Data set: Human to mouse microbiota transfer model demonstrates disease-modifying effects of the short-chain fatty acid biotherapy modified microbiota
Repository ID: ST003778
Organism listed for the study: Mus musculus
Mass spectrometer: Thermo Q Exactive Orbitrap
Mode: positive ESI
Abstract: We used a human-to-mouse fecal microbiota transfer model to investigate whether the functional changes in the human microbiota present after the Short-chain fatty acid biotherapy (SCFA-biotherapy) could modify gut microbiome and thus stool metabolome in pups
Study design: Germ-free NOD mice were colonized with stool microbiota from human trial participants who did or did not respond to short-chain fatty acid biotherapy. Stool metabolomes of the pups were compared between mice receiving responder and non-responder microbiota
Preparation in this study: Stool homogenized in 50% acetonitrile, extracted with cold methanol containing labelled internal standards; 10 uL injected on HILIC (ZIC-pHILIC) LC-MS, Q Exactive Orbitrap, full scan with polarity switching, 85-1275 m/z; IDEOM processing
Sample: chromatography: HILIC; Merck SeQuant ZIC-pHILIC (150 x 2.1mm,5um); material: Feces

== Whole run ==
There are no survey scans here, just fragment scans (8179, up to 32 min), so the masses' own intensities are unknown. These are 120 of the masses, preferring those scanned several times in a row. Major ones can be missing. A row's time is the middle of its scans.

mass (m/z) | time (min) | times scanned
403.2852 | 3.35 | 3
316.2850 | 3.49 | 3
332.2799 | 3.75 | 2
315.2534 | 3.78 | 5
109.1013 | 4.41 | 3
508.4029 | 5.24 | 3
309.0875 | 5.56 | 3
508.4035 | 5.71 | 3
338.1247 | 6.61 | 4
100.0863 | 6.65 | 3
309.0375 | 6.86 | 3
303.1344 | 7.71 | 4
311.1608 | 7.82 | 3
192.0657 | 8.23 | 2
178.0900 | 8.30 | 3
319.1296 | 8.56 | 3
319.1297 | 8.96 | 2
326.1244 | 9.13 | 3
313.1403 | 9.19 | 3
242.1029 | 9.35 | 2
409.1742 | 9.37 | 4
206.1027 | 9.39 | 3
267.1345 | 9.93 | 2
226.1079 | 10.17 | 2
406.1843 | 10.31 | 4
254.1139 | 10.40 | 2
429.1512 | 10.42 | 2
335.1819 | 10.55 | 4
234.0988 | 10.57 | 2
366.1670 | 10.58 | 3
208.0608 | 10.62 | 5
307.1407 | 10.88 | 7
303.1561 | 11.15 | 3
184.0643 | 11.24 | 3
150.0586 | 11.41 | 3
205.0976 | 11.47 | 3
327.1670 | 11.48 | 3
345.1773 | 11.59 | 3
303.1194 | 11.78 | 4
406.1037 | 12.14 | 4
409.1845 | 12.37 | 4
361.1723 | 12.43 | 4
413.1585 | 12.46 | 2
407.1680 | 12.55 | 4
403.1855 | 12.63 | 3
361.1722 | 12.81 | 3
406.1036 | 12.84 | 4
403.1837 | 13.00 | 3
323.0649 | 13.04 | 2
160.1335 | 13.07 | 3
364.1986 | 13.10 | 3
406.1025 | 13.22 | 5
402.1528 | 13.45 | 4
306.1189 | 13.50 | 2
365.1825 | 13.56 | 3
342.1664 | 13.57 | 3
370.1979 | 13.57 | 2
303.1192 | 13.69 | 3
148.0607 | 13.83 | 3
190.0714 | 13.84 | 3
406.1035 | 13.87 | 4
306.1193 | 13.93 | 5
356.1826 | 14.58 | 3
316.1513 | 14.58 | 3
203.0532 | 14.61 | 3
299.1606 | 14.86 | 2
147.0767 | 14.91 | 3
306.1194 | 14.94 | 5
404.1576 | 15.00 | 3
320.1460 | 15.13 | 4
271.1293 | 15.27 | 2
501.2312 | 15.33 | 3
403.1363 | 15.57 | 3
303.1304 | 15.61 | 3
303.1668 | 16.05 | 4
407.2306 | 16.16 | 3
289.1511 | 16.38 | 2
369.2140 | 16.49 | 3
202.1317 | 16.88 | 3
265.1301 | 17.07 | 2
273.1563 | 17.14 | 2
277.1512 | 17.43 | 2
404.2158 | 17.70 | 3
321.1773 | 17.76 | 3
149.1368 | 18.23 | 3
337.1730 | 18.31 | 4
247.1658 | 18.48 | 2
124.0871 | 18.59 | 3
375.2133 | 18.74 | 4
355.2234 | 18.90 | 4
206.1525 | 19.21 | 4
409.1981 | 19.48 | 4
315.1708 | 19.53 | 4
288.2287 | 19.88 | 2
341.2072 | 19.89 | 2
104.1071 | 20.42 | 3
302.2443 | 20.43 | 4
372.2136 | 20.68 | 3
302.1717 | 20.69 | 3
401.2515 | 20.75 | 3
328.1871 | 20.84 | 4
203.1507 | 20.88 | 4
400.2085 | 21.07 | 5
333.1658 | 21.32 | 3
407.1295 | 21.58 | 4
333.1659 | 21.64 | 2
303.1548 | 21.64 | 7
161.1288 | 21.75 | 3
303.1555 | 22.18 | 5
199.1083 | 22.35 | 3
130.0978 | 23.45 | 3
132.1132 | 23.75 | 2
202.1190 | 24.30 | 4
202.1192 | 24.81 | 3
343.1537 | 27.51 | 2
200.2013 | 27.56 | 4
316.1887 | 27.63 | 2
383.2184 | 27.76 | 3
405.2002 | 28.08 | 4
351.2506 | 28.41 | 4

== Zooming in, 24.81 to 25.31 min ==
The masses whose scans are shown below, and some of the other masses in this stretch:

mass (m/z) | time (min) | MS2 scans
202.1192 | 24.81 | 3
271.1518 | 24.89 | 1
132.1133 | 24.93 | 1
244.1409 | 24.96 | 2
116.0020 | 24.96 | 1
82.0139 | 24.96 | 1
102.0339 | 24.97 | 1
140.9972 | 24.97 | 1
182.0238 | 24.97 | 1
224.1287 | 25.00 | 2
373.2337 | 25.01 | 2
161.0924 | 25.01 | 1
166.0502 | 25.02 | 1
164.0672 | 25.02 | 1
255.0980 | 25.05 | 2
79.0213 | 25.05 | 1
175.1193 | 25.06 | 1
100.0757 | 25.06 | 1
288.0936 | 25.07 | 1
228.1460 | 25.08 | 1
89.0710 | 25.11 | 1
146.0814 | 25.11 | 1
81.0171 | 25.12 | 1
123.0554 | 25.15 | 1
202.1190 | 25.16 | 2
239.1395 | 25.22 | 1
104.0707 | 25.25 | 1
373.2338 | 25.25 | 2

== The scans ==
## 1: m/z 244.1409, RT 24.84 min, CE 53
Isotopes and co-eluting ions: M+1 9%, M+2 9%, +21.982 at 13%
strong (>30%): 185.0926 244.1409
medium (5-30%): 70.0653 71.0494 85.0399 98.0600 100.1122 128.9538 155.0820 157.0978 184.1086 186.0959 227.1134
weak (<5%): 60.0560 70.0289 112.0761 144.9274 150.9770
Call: Ion C9H18N5O3+, likely [M+H]+ of C9H17N5O3; structure open. (p = 0.93). Class: Carboxylic acids and derivatives.
Peaks: 70.0289 C3H4NO+; 70.0653 C4H8N+; 71.0494 C4H7O+; 85.0399 C3H5N2O+; 98.0600 C5H8NO+; 100.1122 C6H14N+; 112.0761 C6H10NO+; 155.0820 C7H11N2O2+; 157.0978 C7H13N2O2+; 184.1086 C8H14N3O2+; 185.0926 C8H13N2O3+; 227.1134 C9H15N4O3+; 244.1409 C9H18N5O3+ precursor

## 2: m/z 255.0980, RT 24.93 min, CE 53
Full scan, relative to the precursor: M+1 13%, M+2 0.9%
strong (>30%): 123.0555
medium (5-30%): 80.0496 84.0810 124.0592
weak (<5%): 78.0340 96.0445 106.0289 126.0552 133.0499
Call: Putatively Nicotinamide riboside (C11H15N2O5, [M]+): NC(=O)c1ccc[n+](C2OC(CO)C(O)C2O)c1.
Peaks: 78.0340 C5H4N+; 80.0496 C5H6N+; 96.0445 C5H6NO+; 106.0289 C6H4NO+; 123.0555 C6H7N2O+

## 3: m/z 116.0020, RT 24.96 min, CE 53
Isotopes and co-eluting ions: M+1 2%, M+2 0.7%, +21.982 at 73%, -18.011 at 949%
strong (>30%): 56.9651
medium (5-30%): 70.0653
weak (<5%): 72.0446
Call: Probably not a sample metabolite as such: calcium adduct ion, CaC2H6NO2+. (p = 0.60)

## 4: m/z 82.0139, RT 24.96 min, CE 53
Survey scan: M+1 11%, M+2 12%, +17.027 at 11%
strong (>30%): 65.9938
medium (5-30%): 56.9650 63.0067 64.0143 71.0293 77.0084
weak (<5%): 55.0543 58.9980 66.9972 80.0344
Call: Probably not a sample metabolite as such: magnesium adduct ion, MgC2H4NO+. (p = 0.69)

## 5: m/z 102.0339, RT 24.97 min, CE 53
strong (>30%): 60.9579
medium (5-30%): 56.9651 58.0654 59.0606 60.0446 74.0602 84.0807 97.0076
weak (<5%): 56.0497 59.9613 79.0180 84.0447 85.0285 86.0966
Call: No confident formula. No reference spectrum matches. The spectrum may be mixed.

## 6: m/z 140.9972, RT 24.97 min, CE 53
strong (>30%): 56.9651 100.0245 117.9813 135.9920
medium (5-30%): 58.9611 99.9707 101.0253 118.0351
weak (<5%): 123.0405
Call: Reads as metal adduct ion. (p = 0.70) The spectrum may be mixed.

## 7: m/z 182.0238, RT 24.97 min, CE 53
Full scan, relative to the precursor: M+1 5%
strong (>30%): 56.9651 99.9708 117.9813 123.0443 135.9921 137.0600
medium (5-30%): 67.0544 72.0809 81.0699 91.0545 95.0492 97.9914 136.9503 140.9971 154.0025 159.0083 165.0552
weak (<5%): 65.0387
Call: No confident formula. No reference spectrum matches.

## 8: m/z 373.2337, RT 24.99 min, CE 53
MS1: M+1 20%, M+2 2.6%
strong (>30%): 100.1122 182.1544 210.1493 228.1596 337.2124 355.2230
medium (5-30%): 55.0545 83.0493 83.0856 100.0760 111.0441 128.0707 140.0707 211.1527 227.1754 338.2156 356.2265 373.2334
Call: Ion C18H33N2O6+, likely [M+H]+ of C18H32N2O6; structure open. (p = 0.98).
Peaks: 55.0545 C4H7+; 83.0493 C5H7O+; 83.0856 C6H11+; 100.0760 C5H10NO+; 100.1122 C6H14N+; 111.0441 C6H7O2+; 128.0707 C6H10NO2+; 140.0707 C7H10NO2+; 182.1544 C11H20NO+; 210.1493 C12H20NO2+; 227.1754 C12H23N2O2+; 228.1596 C12H22NO3+; 337.2124 C18H29N2O4+; 355.2230 C18H31N2O5+; 373.2334 C18H33N2O6+ precursor
Candidates for C18H32N2O6 [M+H]+, with the chance of each: 0.62 O=C(O)CCCCC(=O)NCCCCCCNC(=O)CCCCC(=O)O; 0.38 other

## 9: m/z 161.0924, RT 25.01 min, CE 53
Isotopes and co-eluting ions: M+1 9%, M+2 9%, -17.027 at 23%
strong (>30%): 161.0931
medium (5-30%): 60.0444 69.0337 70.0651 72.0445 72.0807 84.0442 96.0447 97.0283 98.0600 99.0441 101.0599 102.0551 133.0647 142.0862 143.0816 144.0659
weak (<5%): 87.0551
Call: Ion formula C6H13N2O3+; adduct and structure open. (p = 0.99).
Peaks: 60.0444 C2H6NO+; 69.0337 C4H5O+; 70.0651 C4H8N+; 72.0445 C3H6NO+; 72.0807 C4H10N+; 84.0442 C4H6NO+; 87.0551 C3H7N2O+; 96.0447 C5H6NO+; 97.0283 C5H5O2+; 98.0600 C5H8NO+; 99.0441 C5H7O2+; 101.0599 C5H9O2+; 102.0551 C4H8NO2+; 143.0816 C6H11N2O2+; 144.0659 C6H10NO3+; 161.0931 C6H13N2O3+ precursor

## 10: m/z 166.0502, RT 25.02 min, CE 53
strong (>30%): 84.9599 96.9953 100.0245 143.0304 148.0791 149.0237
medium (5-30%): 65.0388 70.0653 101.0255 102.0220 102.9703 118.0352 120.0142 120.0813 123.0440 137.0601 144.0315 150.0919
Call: Ion formula probably C8H8NO3+. Much of the strong signal is not assigned to this ion. The spectrum may be mixed.

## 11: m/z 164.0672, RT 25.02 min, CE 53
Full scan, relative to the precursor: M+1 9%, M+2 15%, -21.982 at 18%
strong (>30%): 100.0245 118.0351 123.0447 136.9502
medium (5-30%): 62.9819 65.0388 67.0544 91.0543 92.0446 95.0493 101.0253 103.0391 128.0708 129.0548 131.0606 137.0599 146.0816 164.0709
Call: Fragments with one fitting formula: 128.0708 C6H10NO2+, 103.0391 C4H7O3+, 95.0493 C6H7O+, 91.0543 C7H7+, 67.0544 C5H7+, 65.0388 C5H5+. No confident formula. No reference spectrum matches.

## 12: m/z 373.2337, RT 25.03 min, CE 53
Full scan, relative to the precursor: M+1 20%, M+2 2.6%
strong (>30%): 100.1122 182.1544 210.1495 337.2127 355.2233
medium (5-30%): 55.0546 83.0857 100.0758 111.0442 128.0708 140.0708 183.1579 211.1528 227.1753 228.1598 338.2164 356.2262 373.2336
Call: Ion C18H33N2O6+, likely [M+H]+ of C18H32N2O6; structure open. (p = 0.98).
Peaks: 55.0546 C4H7+; 83.0857 C6H11+; 100.0758 C5H10NO+; 100.1122 C6H14N+; 111.0442 C6H7O2+; 128.0708 C6H10NO2+; 140.0708 C7H10NO2+; 182.1544 C11H20NO+; 210.1495 C12H20NO2+; 227.1753 C12H23N2O2+; 228.1598 C12H22NO3+; 337.2127 C18H29N2O4+; 355.2233 C18H31N2O5+; 373.2336 C18H33N2O6+ precursor
Candidates for C18H32N2O6 [M+H]+, with the chance of each: 0.62 O=C(O)CCCCC(=O)NCCCCCCNC(=O)CCCCC(=O)O; 0.38 other

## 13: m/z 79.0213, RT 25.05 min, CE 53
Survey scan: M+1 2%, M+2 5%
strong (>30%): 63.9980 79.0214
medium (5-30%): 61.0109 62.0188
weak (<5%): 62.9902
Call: C2H6OS, seen as [M+H]+; assigned to Dimethyl sulfoxide, C[S+](C)[O-]. (p = 0.90).
Peaks: 61.0109 C2H5S+; 79.0214 C2H7OS+ precursor
Candidates for C2H6OS [M+H]+, with the chance of each: 0.90 Dimethyl sulfoxide, C[S+](C)[O-]; 0.10 other

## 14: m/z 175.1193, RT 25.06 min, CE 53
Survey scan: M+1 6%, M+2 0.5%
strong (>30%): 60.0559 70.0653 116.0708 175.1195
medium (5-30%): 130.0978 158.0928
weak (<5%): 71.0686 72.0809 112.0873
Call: Level 2: Arginine | C6H14N4O2 | [M+H]+ | N=C(N)NCCCC(N)C(=O)O. Class: Organic acids and derivatives > Carboxylic acids and derivatives.
Peaks: 70.0653 C4H8N+; 72.0809 C4H10N+; 112.0873 C5H10N3+; 116.0708 C5H10NO2+; 130.0978 C5H12N3O+; 158.0928 C6H12N3O2+; 175.1195 C6H15N4O2+ precursor

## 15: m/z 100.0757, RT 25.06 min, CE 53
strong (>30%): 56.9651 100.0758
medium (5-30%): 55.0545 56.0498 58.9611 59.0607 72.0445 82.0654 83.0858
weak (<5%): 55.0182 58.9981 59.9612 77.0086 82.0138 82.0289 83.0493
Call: Ion formula C5H10NO+; adduct and structure open. The spectrum may be mixed.

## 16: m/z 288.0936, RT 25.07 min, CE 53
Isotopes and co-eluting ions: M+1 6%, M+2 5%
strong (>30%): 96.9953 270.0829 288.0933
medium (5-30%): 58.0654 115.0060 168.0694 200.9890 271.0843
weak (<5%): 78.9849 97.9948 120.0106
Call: Ion formula probably C9H22NO5S2+. (p = 0.53).
Peaks: 58.0654 C3H8N+; 96.9953 CH5O3S+; 168.0694 C5H14NO3S+; 200.9890 C4H9O5S2+; 270.0829 C9H20NO4S2+; 288.0933 C9H22NO5S2+ precursor

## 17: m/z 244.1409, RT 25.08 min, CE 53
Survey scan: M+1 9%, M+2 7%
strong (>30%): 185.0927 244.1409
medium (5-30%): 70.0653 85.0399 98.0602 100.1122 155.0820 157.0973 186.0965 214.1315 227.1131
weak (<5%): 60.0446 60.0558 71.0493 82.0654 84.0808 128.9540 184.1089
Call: Ion C9H18N5O3+, likely [M+H]+ of C9H17N5O3; structure open. (p = 0.95).
Peaks: 60.0446 C2H6NO+; 70.0653 C4H8N+; 71.0493 C4H7O+; 82.0654 C5H8N+; 84.0808 C5H10N+; 85.0399 C3H5N2O+; 98.0602 C5H8NO+; 100.1122 C6H14N+; 155.0820 C7H11N2O2+; 157.0973 C7H13N2O2+; 184.1089 C8H14N3O2+; 185.0927 C8H13N2O3+; 244.1409 C9H18N5O3+ precursor

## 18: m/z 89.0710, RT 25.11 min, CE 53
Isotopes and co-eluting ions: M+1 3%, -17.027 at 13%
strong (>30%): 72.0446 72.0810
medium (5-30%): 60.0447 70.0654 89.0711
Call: Ion C3H9N2O+, likely [M+H]+ of C3H8N2O; structure open. (p = 1.00).
Peaks: 60.0447 C2H6NO+; 72.0446 C3H6NO+; 89.0711 C3H9N2O+ precursor
Candidates for C3H8N2O [M+H]+, with the chance of each: 0.20 beta-alaninamide, NCCC(N)=O; 0.80 other

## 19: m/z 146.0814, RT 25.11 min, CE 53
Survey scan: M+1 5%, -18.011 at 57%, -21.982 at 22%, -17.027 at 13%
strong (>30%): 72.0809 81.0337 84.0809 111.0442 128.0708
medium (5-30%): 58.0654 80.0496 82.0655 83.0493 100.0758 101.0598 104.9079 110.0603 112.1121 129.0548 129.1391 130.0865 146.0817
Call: Ion formula probably C6H12NO3+. (p = 0.81).
Peaks: 58.0654 C3H8N+; 72.0809 C4H10N+; 80.0496 C5H6N+; 81.0337 C5H5O+; 82.0655 C5H8N+; 83.0493 C5H7O+; 84.0809 C5H10N+; 100.0758 C5H10NO+; 101.0598 C5H9O2+; 110.0603 C6H8NO+; 111.0442 C6H7O2+; 128.0708 C6H10NO2+; 129.0548 C6H9O3+; 146.0817 C6H12NO3+ precursor

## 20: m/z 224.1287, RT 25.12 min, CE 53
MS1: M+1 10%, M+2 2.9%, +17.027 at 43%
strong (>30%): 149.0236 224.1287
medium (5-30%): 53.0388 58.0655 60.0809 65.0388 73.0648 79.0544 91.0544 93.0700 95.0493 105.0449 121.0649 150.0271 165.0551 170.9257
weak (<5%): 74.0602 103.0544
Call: Ion formula C12H18NO3+; adduct and structure open. (p = 0.91).
Peaks: 53.0388 C4H5+; 58.0655 C3H8N+; 60.0809 C3H10N+; 65.0388 C5H5+; 73.0648 C4H9O+; 74.0602 C3H8NO+; 79.0544 C6H7+; 91.0544 C7H7+; 93.0700 C7H9+; 95.0493 C6H7O+; 103.0544 C8H7+; 121.0649 C8H9O+; 165.0551 C9H9O3+; 224.1287 C12H18NO3+ precursor

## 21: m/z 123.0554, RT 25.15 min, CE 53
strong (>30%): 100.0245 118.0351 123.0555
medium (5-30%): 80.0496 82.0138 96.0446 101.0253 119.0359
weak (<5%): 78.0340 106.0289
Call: Ion formula probably C6H7N2O+. Much of the strong signal is not assigned to this ion. The spectrum may be mixed.

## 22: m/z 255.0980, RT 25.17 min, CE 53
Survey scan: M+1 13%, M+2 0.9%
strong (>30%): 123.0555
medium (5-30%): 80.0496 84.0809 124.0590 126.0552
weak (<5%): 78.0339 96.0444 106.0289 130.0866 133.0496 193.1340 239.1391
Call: Level 3: C11H15N2O5 | [M]+ | Nicotinamide riboside or isomer | NC(=O)c1ccc[n+](C2OC(CO)C(O)C2O)c1. Belongs to Organooxygen compounds.
Peaks: 78.0339 C5H4N+; 80.0496 C5H6N+; 96.0444 C5H6NO+; 106.0289 C6H4NO+; 123.0555 C6H7N2O+

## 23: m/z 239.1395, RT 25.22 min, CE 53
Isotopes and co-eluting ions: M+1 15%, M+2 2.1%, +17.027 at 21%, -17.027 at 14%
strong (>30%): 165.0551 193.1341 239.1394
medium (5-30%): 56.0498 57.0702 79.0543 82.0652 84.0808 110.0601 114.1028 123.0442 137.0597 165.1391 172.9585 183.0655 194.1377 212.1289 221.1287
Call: Ion formula C12H19N2O3+; adduct and structure open. (p = 0.98).
Peaks: 56.0498 C3H6N+; 57.0702 C4H9+; 79.0543 C6H7+; 82.0652 C5H8N+; 84.0808 C5H10N+; 110.0601 C6H8NO+; 123.0442 C7H7O2+; 137.0597 C8H9O2+; 165.0551 C9H9O3+; 165.1391 C10H17N2+; 193.1341 C11H17N2O+; 212.1289 C11H18NO3+; 221.1287 C12H17N2O2+; 239.1394 C12H19N2O3+ precursor

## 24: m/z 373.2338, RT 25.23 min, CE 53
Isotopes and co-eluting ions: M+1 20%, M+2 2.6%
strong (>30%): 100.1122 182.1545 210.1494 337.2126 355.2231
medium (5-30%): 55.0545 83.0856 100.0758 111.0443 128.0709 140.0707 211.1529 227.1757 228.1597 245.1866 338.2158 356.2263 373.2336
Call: Ion C18H33N2O6+, likely [M+H]+ of C18H32N2O6; structure open. (p = 0.98).
Peaks: 55.0545 C4H7+; 83.0856 C6H11+; 100.0758 C5H10NO+; 100.1122 C6H14N+; 111.0443 C6H7O2+; 128.0709 C6H10NO2+; 140.0707 C7H10NO2+; 182.1545 C11H20NO+; 210.1494 C12H20NO2+; 227.1757 C12H23N2O2+; 228.1597 C12H22NO3+; 245.1866 C12H25N2O3+; 337.2126 C18H29N2O4+; 355.2231 C18H31N2O5+; 373.2336 C18H33N2O6+ precursor
Candidates for C18H32N2O6 [M+H]+, with the chance of each: 0.62 O=C(O)CCCCC(=O)NCCCCCCNC(=O)CCCCC(=O)O; 0.38 other

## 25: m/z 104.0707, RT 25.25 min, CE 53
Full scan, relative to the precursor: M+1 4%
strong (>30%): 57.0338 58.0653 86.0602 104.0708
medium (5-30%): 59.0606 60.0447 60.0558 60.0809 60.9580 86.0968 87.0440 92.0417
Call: Ion C4H10NO2+, likely [M+H]+ of C4H9NO2; structure open. (p = 0.94).
Peaks: 57.0338 C3H5O+; 58.0653 C3H8N+; 60.0447 C2H6NO+; 60.0809 C3H10N+; 86.0602 C4H8NO+; 87.0440 C4H7O2+; 104.0708 C4H10NO2+ precursor

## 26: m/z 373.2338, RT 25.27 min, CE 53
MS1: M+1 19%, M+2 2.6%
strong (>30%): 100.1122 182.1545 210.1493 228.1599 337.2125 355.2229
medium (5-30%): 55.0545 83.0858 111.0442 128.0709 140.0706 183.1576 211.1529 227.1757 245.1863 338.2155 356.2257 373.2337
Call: Ion C18H33N2O6+, likely [M+H]+ of C18H32N2O6; structure open. (p = 0.98).
Peaks: 55.0545 C4H7+; 83.0858 C6H11+; 100.1122 C6H14N+; 111.0442 C6H7O2+; 128.0709 C6H10NO2+; 140.0706 C7H10NO2+; 182.1545 C11H20NO+; 210.1493 C12H20NO2+; 227.1757 C12H23N2O2+; 228.1599 C12H22NO3+; 245.1863 C12H25N2O3+; 337.2125 C18H29N2O4+; 355.2229 C18H31N2O5+; 373.2337 C18H33N2O6+ precursor
Candidates for C18H32N2O6 [M+H]+, with the chance of each: 0.62 O=C(O)CCCCC(=O)NCCCCCCNC(=O)CCCCC(=O)O; 0.38 other

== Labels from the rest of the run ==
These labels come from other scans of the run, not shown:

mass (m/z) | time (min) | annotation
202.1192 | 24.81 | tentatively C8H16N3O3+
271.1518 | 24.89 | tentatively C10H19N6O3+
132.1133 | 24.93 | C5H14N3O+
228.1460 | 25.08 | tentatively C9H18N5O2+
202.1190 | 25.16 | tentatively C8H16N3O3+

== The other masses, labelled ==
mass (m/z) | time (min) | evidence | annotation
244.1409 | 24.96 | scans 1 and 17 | probably C9H17N5O3 [M+H]+
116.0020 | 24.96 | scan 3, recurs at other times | probably a calcium adduct ion (perhaps background, or a peak's tail)
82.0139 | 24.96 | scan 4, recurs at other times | probably a magnesium adduct ion (perhaps background, or a peak's tail)
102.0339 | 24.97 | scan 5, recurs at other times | unknown (perhaps background, or a peak's tail)
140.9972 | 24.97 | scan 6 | probably a metal adduct ion
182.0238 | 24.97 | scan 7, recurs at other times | unknown (perhaps background, or a peak's tail)
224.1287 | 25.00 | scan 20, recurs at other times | C12H18NO3+ (perhaps background, or a peak's tail)
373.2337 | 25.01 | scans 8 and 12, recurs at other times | probably C18H32N2O6 [M+H]+ (perhaps background, or a peak's tail)
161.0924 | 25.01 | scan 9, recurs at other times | C6H13N2O3+ (perhaps background, or a peak's tail)
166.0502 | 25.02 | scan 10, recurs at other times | tentatively C8H8NO3+ (the spectrum may be mixed) (perhaps background, or a peak's tail)
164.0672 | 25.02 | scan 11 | unknown
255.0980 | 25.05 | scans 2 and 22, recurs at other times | putatively Nicotinamide riboside, C11H15N2O5 [M]+ (perhaps background, or a peak's tail)
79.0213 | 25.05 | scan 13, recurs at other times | Dimethyl sulfoxide, C2H6OS [M+H]+, usually a lab contaminant (perhaps background, or a peak's tail)
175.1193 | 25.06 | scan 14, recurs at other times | putatively Arginine, C6H14N4O2 [M+H]+ (perhaps background, or a peak's tail)
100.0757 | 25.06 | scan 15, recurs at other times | probably C5H10NO+ (the spectrum may be mixed) (perhaps background, or a peak's tail)
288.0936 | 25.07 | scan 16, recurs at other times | tentatively C9H22NO5S2+ (perhaps background, or a peak's tail)
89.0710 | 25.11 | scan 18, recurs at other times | probably C3H8N2O [M+H]+ (perhaps background, or a peak's tail)
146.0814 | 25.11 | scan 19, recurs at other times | tentatively C6H12NO3+ (perhaps background, or a peak's tail)
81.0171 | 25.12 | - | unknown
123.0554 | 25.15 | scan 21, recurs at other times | tentatively C6H7N2O+ (the spectrum may be mixed) (perhaps background, or a peak's tail)
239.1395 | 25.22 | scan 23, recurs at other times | C12H19N2O3+ (perhaps background, or a peak's tail)
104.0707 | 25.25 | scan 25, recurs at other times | probably C4H9NO2 [M+H]+ (perhaps background, or a peak's tail)
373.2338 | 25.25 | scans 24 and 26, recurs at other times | probably C18H32N2O6 [M+H]+ (perhaps background, or a peak's tail)